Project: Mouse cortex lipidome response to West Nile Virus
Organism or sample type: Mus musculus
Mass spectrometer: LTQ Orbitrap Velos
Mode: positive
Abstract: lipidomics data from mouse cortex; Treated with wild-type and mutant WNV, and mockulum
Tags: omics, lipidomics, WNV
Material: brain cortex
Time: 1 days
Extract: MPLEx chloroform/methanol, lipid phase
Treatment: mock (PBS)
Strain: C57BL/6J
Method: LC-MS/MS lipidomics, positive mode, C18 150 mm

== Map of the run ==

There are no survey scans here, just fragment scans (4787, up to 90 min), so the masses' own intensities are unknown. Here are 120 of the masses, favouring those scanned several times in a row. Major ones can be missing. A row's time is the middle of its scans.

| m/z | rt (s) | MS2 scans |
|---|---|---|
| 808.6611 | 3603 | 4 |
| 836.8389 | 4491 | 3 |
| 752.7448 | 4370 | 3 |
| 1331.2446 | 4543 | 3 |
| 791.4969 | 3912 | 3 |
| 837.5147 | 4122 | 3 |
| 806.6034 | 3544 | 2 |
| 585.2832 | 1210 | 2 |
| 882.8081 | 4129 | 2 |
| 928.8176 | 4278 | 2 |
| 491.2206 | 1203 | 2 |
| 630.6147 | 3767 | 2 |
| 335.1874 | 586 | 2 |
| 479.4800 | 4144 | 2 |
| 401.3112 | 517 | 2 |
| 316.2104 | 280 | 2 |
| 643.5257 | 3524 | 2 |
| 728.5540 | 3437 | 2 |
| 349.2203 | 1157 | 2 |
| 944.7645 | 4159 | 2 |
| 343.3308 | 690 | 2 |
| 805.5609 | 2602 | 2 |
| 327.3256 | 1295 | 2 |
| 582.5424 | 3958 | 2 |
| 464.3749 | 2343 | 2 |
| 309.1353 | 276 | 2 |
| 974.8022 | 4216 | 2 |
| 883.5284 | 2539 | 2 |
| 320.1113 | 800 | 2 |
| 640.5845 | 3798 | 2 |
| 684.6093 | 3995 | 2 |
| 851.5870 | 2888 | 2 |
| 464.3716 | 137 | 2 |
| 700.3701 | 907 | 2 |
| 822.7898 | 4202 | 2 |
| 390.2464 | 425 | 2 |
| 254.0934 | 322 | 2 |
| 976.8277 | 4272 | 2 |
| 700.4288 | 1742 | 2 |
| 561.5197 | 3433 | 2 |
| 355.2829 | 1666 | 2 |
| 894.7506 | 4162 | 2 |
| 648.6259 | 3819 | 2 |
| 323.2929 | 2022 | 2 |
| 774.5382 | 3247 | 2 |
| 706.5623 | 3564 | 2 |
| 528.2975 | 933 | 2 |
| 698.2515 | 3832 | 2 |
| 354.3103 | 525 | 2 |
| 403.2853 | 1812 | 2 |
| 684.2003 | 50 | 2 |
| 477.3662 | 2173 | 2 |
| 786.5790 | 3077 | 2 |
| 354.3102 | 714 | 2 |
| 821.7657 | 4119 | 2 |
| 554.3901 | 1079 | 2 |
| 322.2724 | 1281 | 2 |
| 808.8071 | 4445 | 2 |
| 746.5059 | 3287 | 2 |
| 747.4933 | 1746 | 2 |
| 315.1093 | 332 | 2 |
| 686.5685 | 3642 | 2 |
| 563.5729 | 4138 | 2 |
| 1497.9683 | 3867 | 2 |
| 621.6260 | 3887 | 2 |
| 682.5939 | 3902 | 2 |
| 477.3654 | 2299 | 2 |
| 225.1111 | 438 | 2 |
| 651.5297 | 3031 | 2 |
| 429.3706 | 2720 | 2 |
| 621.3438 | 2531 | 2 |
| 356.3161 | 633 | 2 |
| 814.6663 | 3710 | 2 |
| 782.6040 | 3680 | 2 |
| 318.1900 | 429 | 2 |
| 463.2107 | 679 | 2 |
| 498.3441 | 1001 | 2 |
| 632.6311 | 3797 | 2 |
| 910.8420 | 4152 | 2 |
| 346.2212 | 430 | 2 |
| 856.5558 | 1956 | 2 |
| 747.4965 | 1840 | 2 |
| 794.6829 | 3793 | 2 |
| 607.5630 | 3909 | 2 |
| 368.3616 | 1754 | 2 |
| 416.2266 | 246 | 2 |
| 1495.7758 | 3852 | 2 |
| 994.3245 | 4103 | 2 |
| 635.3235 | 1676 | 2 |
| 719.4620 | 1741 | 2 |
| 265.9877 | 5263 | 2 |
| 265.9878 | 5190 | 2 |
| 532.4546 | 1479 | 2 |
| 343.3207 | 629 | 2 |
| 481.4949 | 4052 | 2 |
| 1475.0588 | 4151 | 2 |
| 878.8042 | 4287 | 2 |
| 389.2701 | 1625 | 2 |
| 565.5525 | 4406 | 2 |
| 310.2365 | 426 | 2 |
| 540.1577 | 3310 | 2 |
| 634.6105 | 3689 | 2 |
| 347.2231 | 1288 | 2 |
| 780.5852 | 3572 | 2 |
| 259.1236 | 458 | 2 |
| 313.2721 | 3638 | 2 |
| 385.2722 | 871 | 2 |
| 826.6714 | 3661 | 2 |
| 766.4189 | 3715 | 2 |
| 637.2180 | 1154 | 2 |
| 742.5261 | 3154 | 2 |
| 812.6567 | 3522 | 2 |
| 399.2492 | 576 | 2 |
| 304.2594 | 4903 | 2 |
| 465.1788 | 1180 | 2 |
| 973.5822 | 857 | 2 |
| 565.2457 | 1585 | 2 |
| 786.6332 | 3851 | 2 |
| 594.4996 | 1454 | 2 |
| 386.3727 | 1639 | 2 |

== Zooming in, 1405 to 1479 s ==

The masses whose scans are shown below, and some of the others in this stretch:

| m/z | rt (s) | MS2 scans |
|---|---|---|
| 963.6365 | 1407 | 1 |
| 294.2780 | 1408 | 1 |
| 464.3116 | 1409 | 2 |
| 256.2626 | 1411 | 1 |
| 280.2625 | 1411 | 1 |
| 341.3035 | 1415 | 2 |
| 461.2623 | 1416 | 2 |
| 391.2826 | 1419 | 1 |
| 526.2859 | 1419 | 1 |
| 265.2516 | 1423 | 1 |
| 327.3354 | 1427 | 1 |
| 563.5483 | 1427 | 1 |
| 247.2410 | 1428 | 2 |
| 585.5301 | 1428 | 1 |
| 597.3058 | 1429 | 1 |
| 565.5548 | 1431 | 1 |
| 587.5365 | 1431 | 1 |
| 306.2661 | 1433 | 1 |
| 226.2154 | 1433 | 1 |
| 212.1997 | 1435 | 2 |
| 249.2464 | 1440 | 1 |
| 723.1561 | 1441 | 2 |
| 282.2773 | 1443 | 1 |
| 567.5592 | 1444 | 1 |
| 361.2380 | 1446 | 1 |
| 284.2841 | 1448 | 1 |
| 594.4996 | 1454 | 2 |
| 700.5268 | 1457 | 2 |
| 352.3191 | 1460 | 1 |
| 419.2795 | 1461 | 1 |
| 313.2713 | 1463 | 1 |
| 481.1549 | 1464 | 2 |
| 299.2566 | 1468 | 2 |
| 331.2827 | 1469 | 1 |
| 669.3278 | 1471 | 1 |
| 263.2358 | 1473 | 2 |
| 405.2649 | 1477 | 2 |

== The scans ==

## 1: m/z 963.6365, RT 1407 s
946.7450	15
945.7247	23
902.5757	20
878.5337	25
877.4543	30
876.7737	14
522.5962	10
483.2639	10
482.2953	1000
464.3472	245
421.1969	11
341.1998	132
Best ion formula, uncertain: C46H97N2O14P2+. This ion alone may not settle the call. (p = 0.90).
Peaks:
- 464.3472 C24H51NO5P+

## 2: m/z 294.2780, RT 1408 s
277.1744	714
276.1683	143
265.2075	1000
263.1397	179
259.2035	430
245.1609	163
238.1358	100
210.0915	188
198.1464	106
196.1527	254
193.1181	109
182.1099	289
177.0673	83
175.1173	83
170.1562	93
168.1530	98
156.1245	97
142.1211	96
Best ion formula, uncertain: C19H36NO+. This scan alone may not settle the call. Much of the strong signal is not assigned to this ion.

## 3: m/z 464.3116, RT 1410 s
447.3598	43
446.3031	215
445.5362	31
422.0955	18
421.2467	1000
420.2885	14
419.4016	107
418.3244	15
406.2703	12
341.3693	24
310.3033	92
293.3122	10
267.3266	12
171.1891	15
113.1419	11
The ion is C23H47NO6P+. This scan alone may not settle the call. Much of the strong signal is not assigned to this ion.

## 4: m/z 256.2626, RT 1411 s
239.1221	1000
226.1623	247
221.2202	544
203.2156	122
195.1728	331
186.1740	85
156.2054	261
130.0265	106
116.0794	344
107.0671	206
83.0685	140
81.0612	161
Best ion formula, uncertain: C16H34NO+. This scan alone may not settle the call.

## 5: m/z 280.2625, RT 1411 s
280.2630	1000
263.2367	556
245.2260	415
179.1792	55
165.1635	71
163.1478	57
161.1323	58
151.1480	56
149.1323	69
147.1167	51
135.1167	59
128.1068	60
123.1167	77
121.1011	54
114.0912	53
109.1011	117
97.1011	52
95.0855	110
Probably FA 18:2 amide, C18H33NO, as [M+H]+. (p = 0.71).
Peaks:
- 280.2630 C18H34NO+ (precursor)
- 263.2367 C18H31O+ (loss of NH3)
- 245.2260 C18H29+ (loss of H2O + NH3)
- 179.1792 C13H23+ (loss of C5H11NO)
- 165.1635 C12H21+ (loss of C6H13NO)
- 163.1478 C12H19+ (loss of C6H15NO)
- 151.1480 C11H19+ (loss of C7H15NO)
- 149.1323 C11H17+ (loss of C7H17NO)
- 147.1167 C11H15+
- 135.1167 C10H15+ (loss of C8H19NO)
- 128.1068 C7H14NO+ (loss of C11H20)
- 123.1167 C9H15+ (loss of C9H19NO)
- 121.1011 C9H13+ (loss of C9H21NO)
- 114.0912 C6H12NO+ (loss of C12H22)
- 109.1011 C8H13+ (loss of C10H21NO)
- 97.1011 C7H13+ (loss of C11H21NO)
- 95.0855 C7H11+ (loss of C11H23NO)

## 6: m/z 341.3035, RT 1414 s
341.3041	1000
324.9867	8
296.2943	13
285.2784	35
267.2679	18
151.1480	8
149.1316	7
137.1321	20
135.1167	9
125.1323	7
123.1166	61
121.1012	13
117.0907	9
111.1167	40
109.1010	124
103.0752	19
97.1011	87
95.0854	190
The ion is C21H41O3+. (p = 1.00). Likely class: Glycerolipids.
Peaks:
- 341.3041 C21H41O3+ (precursor)
- 285.2784 C18H37O2+ (loss of C3H4O)
- 267.2679 C18H35O+ (loss of C3H6O2)
- 151.1480 C11H19+ (loss of C10H22O3)
- 137.1321 C10H17+
- 135.1167 C10H15+
- 123.1166 C9H15+
- 121.1012 C9H13+
- 117.0907 C6H13O2+
- 111.1167 C8H15+
- 109.1010 C8H13+
- 103.0752 C5H11O2+
- 97.1011 C7H13+
- 95.0854 C7H11+

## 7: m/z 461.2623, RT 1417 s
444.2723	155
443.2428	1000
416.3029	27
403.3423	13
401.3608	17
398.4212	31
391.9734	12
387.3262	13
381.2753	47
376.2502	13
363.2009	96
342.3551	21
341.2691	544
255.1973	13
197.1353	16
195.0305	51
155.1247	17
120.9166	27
The ion is C21H43NaO7P+. This scan alone may not settle the call. Much of the strong signal is not assigned to this ion.

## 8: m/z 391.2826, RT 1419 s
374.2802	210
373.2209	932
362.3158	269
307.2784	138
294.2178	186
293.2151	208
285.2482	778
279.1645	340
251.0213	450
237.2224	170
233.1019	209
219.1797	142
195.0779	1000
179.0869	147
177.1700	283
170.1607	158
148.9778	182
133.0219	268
Best ion formula, uncertain: C24H39O4+.

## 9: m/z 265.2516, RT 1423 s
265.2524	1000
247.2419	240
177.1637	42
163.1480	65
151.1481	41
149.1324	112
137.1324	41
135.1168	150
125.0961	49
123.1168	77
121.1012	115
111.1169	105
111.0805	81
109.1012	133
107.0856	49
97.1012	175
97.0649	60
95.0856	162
The ion is C18H33O+. (p = 1.00). Likely class: Fatty Acyls.
Peaks:
- 265.2524 C18H33O+ (precursor)
- 247.2419 C18H31+ (loss of H2O)
- 177.1637 C13H21+ (loss of C5H12O)
- 163.1480 C12H19+ (loss of C6H14O)
- 151.1481 C11H19+ (loss of C7H14O)
- 149.1324 C11H17+ (loss of C7H16O)
- 137.1324 C10H17+ (loss of C8H16O)
- 135.1168 C10H15+ (loss of C8H18O)
- 125.0961 C8H13O+ (loss of C10H20)
- 123.1168 C9H15+ (loss of C9H18O)
- 121.1012 C9H13+ (loss of C9H20O)
- 111.1169 C8H15+ (loss of C10H18O)
- 111.0805 C7H11O+ (loss of C11H22)
- 109.1012 C8H13+ (loss of C10H20O)
- 107.0856 C8H11+ (loss of C10H22O)
- 97.1012 C7H13+ (loss of C11H20O)
- 97.0649 C6H9O+ (loss of C12H24)
- 95.0856 C7H11+ (loss of C11H22O)

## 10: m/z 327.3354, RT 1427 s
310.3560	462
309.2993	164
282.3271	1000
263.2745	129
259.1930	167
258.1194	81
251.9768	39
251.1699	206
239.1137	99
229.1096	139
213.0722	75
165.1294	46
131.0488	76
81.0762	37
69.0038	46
The ion is C20H43N2O+. This scan alone may not settle the call.

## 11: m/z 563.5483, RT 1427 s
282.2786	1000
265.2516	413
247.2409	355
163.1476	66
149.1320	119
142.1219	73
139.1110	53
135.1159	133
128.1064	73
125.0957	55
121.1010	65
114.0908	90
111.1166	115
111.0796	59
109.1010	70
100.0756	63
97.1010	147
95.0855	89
The ion is C36H71N2O2+. (p = 1.00). Likely class: Fatty Acyls.
Peaks:
- 282.2786 C18H36NO+
- 265.2516 C18H33O+
- 247.2409 C18H31+
- 163.1476 C12H19+
- 149.1320 C11H17+
- 142.1219 C8H16NO+
- 139.1110 C9H15O+
- 135.1159 C10H15+
- 128.1064 C7H14NO+
- 125.0957 C8H13O+
- 121.1010 C9H13+
- 114.0908 C6H12NO+
- 111.1166 C8H15+
- 111.0796 C7H11O+
- 109.1010 C8H13+
- 100.0756 C5H10NO+
- 97.1010 C7H13+
- 95.0855 C7H11+

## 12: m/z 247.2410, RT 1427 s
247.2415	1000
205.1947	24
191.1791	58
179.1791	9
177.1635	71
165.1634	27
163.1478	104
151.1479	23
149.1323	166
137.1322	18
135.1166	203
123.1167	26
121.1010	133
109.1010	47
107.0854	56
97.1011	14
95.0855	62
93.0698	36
The ion is C18H31+. (p = 1.00).
Peaks:
- 247.2415 C18H31+ (precursor)
- 205.1947 C15H25+ (loss of C3H6)
- 191.1791 C14H23+ (loss of C4H8)
- 179.1791 C13H23+ (loss of C5H8)
- 177.1635 C13H21+ (loss of C5H10)
- 165.1634 C12H21+ (loss of C6H10)
- 163.1478 C12H19+ (loss of C6H12)
- 151.1479 C11H19+ (loss of C7H12)
- 149.1323 C11H17+ (loss of C7H14)
- 137.1322 C10H17+ (loss of C8H14)
- 135.1166 C10H15+ (loss of C8H16)
- 123.1167 C9H15+ (loss of C9H16)
- 121.1010 C9H13+ (loss of C9H18)
- 109.1010 C8H13+ (loss of C10H18)
- 107.0854 C8H11+ (loss of C10H20)
- 97.1011 C7H13+ (loss of C11H18)
- 95.0855 C7H11+ (loss of C11H20)
- 93.0698 C7H9+ (loss of C11H22)

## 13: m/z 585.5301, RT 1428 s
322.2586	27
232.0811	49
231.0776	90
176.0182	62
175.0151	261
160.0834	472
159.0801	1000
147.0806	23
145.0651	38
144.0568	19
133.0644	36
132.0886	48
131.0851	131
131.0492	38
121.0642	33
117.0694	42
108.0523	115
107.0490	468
The ion is C36H70N2NaO2+. This ion alone may not settle the call. (p = 0.98).
Peaks:
- 159.0801 C11H11O+
- 131.0851 C10H11+
- 117.0694 C9H9+
- 107.0490 C7H7O+

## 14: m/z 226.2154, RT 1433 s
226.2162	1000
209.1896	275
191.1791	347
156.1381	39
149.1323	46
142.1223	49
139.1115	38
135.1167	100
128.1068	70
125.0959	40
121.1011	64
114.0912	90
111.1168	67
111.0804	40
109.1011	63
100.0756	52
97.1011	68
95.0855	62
The ion is C14H28NO+. (p = 0.92). Likely class: Fatty Acyls.
Peaks:
- 226.2162 C14H28NO+ (precursor)
- 209.1896 C14H25O+ (loss of NH3)
- 191.1791 C14H23+ (loss of H2O + NH3)
- 156.1381 C9H18NO+ (loss of C5H10)
- 149.1323 C11H17+
- 142.1223 C8H16NO+ (loss of C6H12)
- 139.1115 C9H15O+ (loss of C5H13N)
- 128.1068 C7H14NO+ (loss of C7H14)
- 125.0959 C8H13O+ (loss of C6H15N)
- 121.1011 C9H13+
- 114.0912 C6H12NO+ (loss of C8H16)
- 111.1168 C8H15+ (loss of C6H13NO)
- 111.0804 C7H11O+ (loss of C7H17N)
- 109.1011 C8H13+ (loss of C6H15NO)
- 100.0756 C5H10NO+ (loss of C9H18)
- 97.1011 C7H13+ (loss of C7H15NO)
- 95.0855 C7H11+ (loss of C7H17NO)

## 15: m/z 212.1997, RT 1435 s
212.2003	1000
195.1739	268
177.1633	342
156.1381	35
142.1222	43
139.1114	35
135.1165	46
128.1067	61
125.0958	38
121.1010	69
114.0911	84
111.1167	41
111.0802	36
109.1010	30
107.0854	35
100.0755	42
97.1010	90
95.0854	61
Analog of delta-Tridecalactone (CCCCCCCCC1CCCC(=O)O1); mass difference -0.9840, +HN -O. That gives C13H25NO ([M+H]+). Suggests O replaced by NH (such as acid to amide). The link is tentative.
Peaks:
- 212.2003 C13H26NO+ (precursor)
- 195.1739 C13H23O+ (loss of NH3)
- 177.1633 C13H21+ (loss of H2O + NH3)
- 156.1381 C9H18NO+ (loss of C4H8)
- 142.1222 C8H16NO+ (loss of C5H10)
- 139.1114 C9H15O+ (loss of C4H11N)
- 135.1165 C10H15+
- 128.1067 C7H14NO+ (loss of C6H12)
- 125.0958 C8H13O+ (loss of C5H13N)
- 114.0911 C6H12NO+ (loss of C7H14)
- 111.1167 C8H15+ (loss of C5H11NO)
- 109.1010 C8H13+ (loss of C5H13NO)
- 107.0854 C8H11+
- 100.0755 C5H10NO+ (loss of C8H16)
- 97.1010 C7H13+ (loss of C6H13NO)
- 95.0854 C7H11+ (loss of C6H15NO)

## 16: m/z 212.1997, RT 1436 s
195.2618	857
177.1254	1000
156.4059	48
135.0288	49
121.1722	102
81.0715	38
Best ion formula, uncertain: C13H26NO+. Much of the strong signal is not assigned to this ion.

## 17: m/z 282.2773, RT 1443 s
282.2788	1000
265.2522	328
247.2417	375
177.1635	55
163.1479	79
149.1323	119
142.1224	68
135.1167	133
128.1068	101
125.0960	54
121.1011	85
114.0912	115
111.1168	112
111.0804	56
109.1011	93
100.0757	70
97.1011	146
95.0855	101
A weak lead: FA 18:1 amide, C18H35NO, [M+H]+. (p = 0.53).
Peaks:
- 282.2788 C18H36NO+ (precursor)
- 265.2522 C18H33O+ (loss of NH3)
- 247.2417 C18H31+ (loss of H2O + NH3)
- 149.1323 C11H17+
- 142.1224 C8H16NO+ (loss of C10H20)
- 135.1167 C10H15+
- 128.1068 C7H14NO+ (loss of C11H22)
- 125.0960 C8H13O+ (loss of C10H23N)
- 121.1011 C9H13+
- 114.0912 C6H12NO+ (loss of C12H24)
- 111.1168 C8H15+ (loss of C10H21NO)
- 111.0804 C7H11O+ (loss of C11H25N)
- 109.1011 C8H13+ (loss of C10H23NO)
- 100.0757 C5H10NO+ (loss of C13H26)
- 97.1011 C7H13+ (loss of C11H23NO)
- 95.0855 C7H11+ (loss of C11H25NO)

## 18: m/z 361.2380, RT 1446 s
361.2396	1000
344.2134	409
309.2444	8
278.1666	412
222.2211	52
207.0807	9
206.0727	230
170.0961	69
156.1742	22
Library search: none. Candidate ion formulas, none certain: C22H34ClN2+, score 0.49. Neutral losses: NH3 to 344.2134. Low-mass fragments fit 170.0961 C12H12N+, 156.1742 C10H22N+.

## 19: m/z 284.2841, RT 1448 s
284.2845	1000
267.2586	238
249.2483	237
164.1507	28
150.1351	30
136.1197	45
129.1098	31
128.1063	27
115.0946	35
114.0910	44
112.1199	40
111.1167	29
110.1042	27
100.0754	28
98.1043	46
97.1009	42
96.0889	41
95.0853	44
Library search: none. No confident formula. Neutral losses: NH3 to 267.2586, H2O + NH3 to 249.2483.

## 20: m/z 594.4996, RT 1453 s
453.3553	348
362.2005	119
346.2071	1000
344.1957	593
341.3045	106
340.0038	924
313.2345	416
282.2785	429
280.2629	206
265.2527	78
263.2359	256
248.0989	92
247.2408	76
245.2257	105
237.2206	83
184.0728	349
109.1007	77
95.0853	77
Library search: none. No confident formula. Low-mass fragments fit 109.1007 C8H13+, 95.0853 C7H11+.

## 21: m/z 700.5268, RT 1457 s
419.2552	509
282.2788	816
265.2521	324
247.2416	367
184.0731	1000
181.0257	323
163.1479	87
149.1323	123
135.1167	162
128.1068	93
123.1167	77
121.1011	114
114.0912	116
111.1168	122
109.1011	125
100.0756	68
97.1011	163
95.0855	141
The ion is best explained as C39H75NO7P+.
Peaks:
- 419.2552 C21H40O6P+
- 282.2788 C18H36NO+
- 265.2521 C18H33O+
- 247.2416 C18H31+
- 184.0731 C5H15NO4P+
- 181.0257 C5H10O5P+
- 163.1479 C12H19+
- 149.1323 C11H17+
- 135.1167 C10H15+
- 128.1068 C7H14NO+
- 123.1167 C9H15+
- 121.1011 C9H13+
- 114.0912 C6H12NO+
- 111.1168 C8H15+
- 109.1011 C8H13+
- 100.0756 C5H10NO+
- 97.1011 C7H13+
- 95.0855 C7H11+

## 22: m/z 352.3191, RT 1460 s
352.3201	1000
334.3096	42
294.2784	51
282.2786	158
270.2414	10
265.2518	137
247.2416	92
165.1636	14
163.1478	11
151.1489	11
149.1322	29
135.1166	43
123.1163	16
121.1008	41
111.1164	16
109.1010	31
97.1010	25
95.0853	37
Best ion formula, uncertain: C22H42NO2+. This spectrum alone may not be enough to confirm it. (p = 0.53).
Peaks:
- 352.3201 C22H42NO2+ (precursor)
- 334.3096 C22H40NO+ (loss of H2O)
- 294.2784 C19H36NO+ (loss of C3H6O)
- 282.2786 C18H36NO+ (loss of C4H6O)
- 270.2414 C16H32NO2+ (loss of C6H10)
- 265.2518 C18H33O+ (loss of C4H9NO)
- 247.2416 C18H31+ (loss of C4H11NO2)
- 165.1636 C12H21+ (loss of C10H21NO2)
- 163.1478 C12H19+ (loss of C10H23NO2)
- 149.1322 C11H17+
- 135.1166 C10H15+
- 123.1163 C9H15+
- 121.1008 C9H13+
- 111.1164 C8H15+
- 109.1010 C8H13+
- 97.1010 C7H13+
- 95.0853 C7H11+

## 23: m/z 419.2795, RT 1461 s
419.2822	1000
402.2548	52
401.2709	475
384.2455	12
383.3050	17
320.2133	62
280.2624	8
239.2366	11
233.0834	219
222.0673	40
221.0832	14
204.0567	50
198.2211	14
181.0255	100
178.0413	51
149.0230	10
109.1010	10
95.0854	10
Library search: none. Candidate ion formulas, none certain: C25H40ClN2O+, score 0.43. Neutral losses: NH3 to 402.2548, H2O to 401.2709.

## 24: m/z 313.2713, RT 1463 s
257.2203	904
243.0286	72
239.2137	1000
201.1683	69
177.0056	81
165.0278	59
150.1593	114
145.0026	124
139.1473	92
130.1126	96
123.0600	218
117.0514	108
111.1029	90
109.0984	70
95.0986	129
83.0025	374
Best ion formula, uncertain: C19H37O3+. This scan alone may not settle the call. Much of the strong signal is not assigned to this ion.

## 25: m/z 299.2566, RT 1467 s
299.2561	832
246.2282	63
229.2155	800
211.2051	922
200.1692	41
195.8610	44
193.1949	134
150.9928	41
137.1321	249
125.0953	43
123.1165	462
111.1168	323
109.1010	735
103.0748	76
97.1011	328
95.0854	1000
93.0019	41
The ion is C18H35O3+. (p = 1.00).
Peaks:
- 299.2561 C18H35O3+ (precursor)
- 229.2155 C14H29O2+ (loss of C4H6O)
- 211.2051 C14H27O+ (loss of C4H8O2)
- 193.1949 C14H25+ (loss of C4H10O3)
- 137.1321 C10H17+ (loss of C8H18O3)
- 125.0953 C8H13O+ (loss of C10H22O2)
- 123.1165 C9H15+ (loss of C9H20O3)
- 111.1168 C8H15+ (loss of C10H20O3)
- 109.1010 C8H13+ (loss of C10H22O3)
- 103.0748 C5H11O2+ (loss of C13H24O)
- 97.1011 C7H13+
- 95.0854 C7H11+

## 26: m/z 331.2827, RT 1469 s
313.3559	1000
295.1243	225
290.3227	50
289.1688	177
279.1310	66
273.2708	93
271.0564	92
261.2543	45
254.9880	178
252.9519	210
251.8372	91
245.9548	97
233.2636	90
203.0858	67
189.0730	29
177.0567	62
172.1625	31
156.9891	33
Best ion formula, uncertain: C19H39O4+. This ion alone may not settle the call. Much of the strong signal is not assigned to this ion.

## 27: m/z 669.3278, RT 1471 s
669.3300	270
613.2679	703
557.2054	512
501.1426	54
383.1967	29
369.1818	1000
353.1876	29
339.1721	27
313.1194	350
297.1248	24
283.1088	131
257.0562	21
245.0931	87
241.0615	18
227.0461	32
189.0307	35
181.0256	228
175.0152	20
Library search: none. Candidate ion formulas, none certain: C41H46N2NaO5+, score 0.16. Neutral losses: C4H8 to 613.2679.

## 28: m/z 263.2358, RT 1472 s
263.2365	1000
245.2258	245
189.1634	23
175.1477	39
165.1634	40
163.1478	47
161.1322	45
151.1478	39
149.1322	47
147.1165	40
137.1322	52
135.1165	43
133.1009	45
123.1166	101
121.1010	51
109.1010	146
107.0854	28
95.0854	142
The ion is C18H31O+. (p = 1.00). Likely class: Fatty Acyls.
Peaks:
- 263.2365 C18H31O+ (precursor)
- 245.2258 C18H29+ (loss of H2O)
- 189.1634 C14H21+ (loss of C4H10O)
- 175.1477 C13H19+ (loss of C5H12O)
- 165.1634 C12H21+ (loss of C6H10O)
- 163.1478 C12H19+ (loss of C6H12O)
- 161.1322 C12H17+ (loss of C6H14O)
- 151.1478 C11H19+ (loss of C7H12O)
- 149.1322 C11H17+ (loss of C7H14O)
- 147.1165 C11H15+ (loss of C7H16O)
- 137.1322 C10H17+ (loss of C8H14O)
- 135.1165 C10H15+ (loss of C8H16O)
- 133.1009 C10H13+ (loss of C8H18O)
- 123.1166 C9H15+ (loss of C9H16O)
- 121.1010 C9H13+ (loss of C9H18O)
- 109.1010 C8H13+ (loss of C10H18O)
- 107.0854 C8H11+ (loss of C10H20O)
- 95.0854 C7H11+ (loss of C11H20O)

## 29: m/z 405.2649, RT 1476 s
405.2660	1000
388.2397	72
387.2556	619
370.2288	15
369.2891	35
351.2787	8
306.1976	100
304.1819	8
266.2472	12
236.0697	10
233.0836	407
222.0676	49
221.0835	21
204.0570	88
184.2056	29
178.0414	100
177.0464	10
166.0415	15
Best ion formula, uncertain: C24H38ClN2O+. (p = 0.59).
Peaks:
- 405.2660 C24H38ClN2O+ (precursor)
- 388.2397 C24H35ClNO+ (loss of NH3)
- 387.2556 C24H36ClN2+ (loss of H2O)
- 369.2891 C24H37N2O+ (loss of HCl)
- 306.1976 C19H29ClN+ (loss of C5H9NO)
- 233.0836 C13H14ClN2+ (loss of C11H24O)
- 222.0676 C12H13ClNO+ (loss of C12H25N)
- 204.0570 C12H11ClN+
- 184.2056 C12H26N+
- 178.0414 C10H9ClN+

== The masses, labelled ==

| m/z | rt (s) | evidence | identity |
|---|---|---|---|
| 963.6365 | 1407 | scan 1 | tentatively C46H97N2O14P2+ |
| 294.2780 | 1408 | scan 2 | tentatively C19H36NO+ (the spectrum may be mixed) |
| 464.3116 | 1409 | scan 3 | probably C23H47NO6P+ (the spectrum may be mixed) |
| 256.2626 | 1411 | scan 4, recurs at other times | tentatively C16H34NO+ (perhaps background, or a peak's tail) |
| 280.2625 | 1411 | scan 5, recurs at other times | likely FA 18:2 amide, C18H33NO [M+H]+ (perhaps background, or a peak's tail) |
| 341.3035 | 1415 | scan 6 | C21H41O3+ |
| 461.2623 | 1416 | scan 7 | probably C21H43NaO7P+ (the spectrum may be mixed) |
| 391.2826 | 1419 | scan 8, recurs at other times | tentatively C24H39O4+ (perhaps background, or a peak's tail) |
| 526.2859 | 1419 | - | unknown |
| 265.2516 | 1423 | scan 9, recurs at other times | C18H33O+ (perhaps background, or a peak's tail) |
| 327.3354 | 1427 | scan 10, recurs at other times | probably C20H43N2O+ (perhaps background, or a peak's tail) |
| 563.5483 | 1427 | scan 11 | C36H71N2O2+ |
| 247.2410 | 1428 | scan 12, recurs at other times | C18H31+ (perhaps background, or a peak's tail) |
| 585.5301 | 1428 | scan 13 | probably C36H70N2NaO2+ |
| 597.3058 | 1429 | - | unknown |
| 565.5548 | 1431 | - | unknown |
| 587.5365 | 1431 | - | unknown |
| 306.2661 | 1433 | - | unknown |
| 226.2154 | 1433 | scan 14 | C14H28NO+ |
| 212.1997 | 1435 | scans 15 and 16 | probably C13H25NO [M+H]+ |
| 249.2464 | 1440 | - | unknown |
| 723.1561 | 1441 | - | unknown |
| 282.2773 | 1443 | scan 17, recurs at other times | tentatively FA 18:1 amide, C18H35NO [M+H]+, usually a lab contaminant (perhaps background, or a peak's tail) |
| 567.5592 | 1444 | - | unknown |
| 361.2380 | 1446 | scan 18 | unknown |
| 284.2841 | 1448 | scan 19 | unknown |
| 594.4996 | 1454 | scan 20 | unknown |
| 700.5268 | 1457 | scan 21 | C39H75NO7P+ |
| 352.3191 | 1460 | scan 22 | tentatively C22H42NO2+ |
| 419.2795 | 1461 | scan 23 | unknown |
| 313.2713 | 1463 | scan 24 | tentatively C19H37O3+ (the spectrum may be mixed) |
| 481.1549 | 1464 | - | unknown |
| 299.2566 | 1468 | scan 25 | C18H35O3+ |
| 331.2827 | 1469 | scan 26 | tentatively C19H39O4+ (the spectrum may be mixed) |
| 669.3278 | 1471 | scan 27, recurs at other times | unknown (perhaps background, or a peak's tail) |
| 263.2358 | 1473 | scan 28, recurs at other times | C18H31O+ (perhaps background, or a peak's tail) |
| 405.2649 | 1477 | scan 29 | tentatively C24H38ClN2O+ |